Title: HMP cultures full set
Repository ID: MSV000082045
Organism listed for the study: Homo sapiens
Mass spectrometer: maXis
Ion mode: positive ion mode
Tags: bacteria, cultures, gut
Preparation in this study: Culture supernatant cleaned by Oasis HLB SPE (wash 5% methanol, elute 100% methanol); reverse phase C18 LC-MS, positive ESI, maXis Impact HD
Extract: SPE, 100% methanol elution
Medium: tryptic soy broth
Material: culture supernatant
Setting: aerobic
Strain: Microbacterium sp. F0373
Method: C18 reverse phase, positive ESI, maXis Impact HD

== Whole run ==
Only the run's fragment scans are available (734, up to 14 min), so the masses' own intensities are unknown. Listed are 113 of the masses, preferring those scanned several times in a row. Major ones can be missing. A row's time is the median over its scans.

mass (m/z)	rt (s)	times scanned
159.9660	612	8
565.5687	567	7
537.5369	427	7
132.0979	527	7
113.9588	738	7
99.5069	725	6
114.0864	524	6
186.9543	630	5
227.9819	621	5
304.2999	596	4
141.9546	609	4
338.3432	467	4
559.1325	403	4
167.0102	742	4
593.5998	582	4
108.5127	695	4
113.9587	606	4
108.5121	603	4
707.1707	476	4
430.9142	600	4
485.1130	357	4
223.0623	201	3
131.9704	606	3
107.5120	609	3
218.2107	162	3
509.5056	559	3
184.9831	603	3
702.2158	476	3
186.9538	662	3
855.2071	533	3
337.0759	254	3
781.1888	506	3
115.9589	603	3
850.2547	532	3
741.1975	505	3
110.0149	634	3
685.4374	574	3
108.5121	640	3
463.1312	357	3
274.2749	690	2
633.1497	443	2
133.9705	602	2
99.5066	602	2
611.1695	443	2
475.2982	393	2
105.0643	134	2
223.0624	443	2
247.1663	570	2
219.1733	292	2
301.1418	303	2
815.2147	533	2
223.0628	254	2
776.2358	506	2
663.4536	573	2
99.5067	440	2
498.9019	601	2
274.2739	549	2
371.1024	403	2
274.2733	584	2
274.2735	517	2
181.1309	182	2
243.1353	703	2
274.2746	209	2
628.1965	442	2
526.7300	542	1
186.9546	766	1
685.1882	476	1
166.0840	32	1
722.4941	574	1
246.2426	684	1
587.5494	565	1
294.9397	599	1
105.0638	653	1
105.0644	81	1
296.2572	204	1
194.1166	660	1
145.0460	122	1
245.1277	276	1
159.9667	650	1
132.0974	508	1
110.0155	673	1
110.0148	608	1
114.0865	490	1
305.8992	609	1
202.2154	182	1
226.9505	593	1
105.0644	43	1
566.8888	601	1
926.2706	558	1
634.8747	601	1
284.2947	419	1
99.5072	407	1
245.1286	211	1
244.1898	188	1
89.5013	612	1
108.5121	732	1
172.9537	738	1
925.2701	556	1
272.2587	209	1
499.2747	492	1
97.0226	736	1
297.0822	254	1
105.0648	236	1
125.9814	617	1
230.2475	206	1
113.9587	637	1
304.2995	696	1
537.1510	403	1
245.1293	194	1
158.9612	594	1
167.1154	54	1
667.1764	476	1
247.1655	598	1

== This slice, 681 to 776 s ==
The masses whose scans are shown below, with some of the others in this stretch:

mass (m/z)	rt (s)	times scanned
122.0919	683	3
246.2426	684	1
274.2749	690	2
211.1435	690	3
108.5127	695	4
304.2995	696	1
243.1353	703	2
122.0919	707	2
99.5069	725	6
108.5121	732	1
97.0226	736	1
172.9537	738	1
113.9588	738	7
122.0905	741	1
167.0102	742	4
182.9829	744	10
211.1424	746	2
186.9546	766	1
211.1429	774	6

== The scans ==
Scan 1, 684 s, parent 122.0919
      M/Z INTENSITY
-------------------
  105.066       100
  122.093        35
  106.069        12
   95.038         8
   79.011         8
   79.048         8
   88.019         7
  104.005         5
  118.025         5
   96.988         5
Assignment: Precursor loses NH3 to 105.066. Ranked ion formulas (unconfirmed): C3H12N3O2+, score 0.68. The first would be C3H11N3O2 as [M+H]+. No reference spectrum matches.

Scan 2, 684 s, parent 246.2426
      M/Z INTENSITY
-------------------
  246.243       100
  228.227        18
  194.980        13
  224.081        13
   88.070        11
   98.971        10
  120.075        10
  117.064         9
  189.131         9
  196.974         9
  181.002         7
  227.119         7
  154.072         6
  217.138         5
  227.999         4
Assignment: Best ion formula, uncertain: C14H32NO2+.

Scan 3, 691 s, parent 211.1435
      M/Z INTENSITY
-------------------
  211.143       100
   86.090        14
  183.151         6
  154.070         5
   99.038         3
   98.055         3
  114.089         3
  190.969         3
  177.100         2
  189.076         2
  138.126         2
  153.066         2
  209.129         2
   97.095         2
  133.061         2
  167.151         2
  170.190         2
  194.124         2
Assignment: Composition C11H19N2O2+; not identified further.

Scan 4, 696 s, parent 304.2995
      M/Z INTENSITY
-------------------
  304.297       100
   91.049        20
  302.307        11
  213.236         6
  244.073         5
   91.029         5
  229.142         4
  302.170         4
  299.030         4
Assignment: Composition C21H38N+; not identified further. This scan alone may not settle the call.

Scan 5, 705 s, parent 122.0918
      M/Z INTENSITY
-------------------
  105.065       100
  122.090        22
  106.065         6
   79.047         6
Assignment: Likely formula C3H11N3O2 ([M+H]+, ion C3H12N3O2+). This scan alone may not settle the call. Confidence 0.83.
Peaks: 105.065 C3H9N2O2+ (loss of NH3)

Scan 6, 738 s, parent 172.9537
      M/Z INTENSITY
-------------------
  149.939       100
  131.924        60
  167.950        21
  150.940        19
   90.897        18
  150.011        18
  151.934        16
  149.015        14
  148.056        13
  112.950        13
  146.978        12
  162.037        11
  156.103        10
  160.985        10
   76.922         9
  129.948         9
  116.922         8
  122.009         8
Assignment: No formula scored well. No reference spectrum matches.

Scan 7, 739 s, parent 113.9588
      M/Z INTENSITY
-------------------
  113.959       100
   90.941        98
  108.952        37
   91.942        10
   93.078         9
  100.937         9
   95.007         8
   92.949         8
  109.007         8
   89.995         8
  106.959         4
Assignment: Reads as inorganic or metal-containing ion. This scan alone may not settle the call. Confidence 0.62.

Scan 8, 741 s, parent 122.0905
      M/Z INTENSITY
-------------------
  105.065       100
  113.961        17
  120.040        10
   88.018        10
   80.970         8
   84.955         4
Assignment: Precursor loses NH3 to 105.065. No formula scored well. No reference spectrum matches.

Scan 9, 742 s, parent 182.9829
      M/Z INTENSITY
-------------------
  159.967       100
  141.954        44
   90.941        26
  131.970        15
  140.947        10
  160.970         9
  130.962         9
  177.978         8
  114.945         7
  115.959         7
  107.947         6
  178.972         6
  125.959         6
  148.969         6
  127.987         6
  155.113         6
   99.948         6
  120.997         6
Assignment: Reads as inorganic or metal-containing ion. Confidence 0.80.

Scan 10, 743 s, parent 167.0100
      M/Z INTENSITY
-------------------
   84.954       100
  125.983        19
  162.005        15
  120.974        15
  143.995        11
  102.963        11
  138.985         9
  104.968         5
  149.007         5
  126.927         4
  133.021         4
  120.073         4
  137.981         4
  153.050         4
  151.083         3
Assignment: Reads as inorganic or metal-containing ion. Confidence 0.80.

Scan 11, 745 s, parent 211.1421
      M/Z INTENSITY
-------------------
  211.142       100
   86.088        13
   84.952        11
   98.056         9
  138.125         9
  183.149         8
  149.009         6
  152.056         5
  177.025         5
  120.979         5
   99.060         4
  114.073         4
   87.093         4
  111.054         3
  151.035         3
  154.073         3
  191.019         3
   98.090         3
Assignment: Best ion formula, uncertain: C11H19N2O2+. This scan alone may not settle the call.

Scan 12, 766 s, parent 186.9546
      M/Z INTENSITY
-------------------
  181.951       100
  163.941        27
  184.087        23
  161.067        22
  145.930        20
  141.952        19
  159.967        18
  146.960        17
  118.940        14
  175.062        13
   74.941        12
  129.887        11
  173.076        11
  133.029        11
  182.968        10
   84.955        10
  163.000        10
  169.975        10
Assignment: Reads as inorganic or metal-containing ion. This scan alone may not settle the call. Confidence 0.68.

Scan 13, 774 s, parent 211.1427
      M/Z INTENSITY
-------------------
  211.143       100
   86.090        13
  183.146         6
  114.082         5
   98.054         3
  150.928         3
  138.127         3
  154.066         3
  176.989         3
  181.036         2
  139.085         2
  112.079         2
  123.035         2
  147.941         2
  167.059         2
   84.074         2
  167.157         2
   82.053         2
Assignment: Composition C11H19N2O2+; not identified further. This scan alone may not settle the call.

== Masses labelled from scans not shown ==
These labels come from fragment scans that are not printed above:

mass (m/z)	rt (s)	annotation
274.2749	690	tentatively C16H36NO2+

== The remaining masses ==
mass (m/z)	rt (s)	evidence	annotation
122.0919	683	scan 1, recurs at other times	no label (perhaps background, or a peak's tail)
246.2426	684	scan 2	tentatively C14H32NO2+
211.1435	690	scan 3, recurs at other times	probably C11H19N2O2+ (perhaps background, or a peak's tail)
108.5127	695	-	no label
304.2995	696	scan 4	probably C21H38N+
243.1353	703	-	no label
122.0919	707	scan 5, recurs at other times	probably C3H11N3O2 [M+H]+ (perhaps background, or a peak's tail)
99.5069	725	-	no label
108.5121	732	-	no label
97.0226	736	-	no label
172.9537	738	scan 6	no label
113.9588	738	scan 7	probably an inorganic or metal-containing ion
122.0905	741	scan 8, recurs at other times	no label (perhaps background, or a peak's tail)
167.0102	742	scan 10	probably an inorganic or metal-containing ion
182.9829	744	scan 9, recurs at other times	probably an inorganic or metal-containing ion (perhaps background, or a peak's tail)
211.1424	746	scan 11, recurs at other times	tentatively C11H19N2O2+ (perhaps background, or a peak's tail)
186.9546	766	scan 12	probably an inorganic or metal-containing ion
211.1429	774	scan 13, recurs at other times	probably C11H19N2O2+ (perhaps background, or a peak's tail)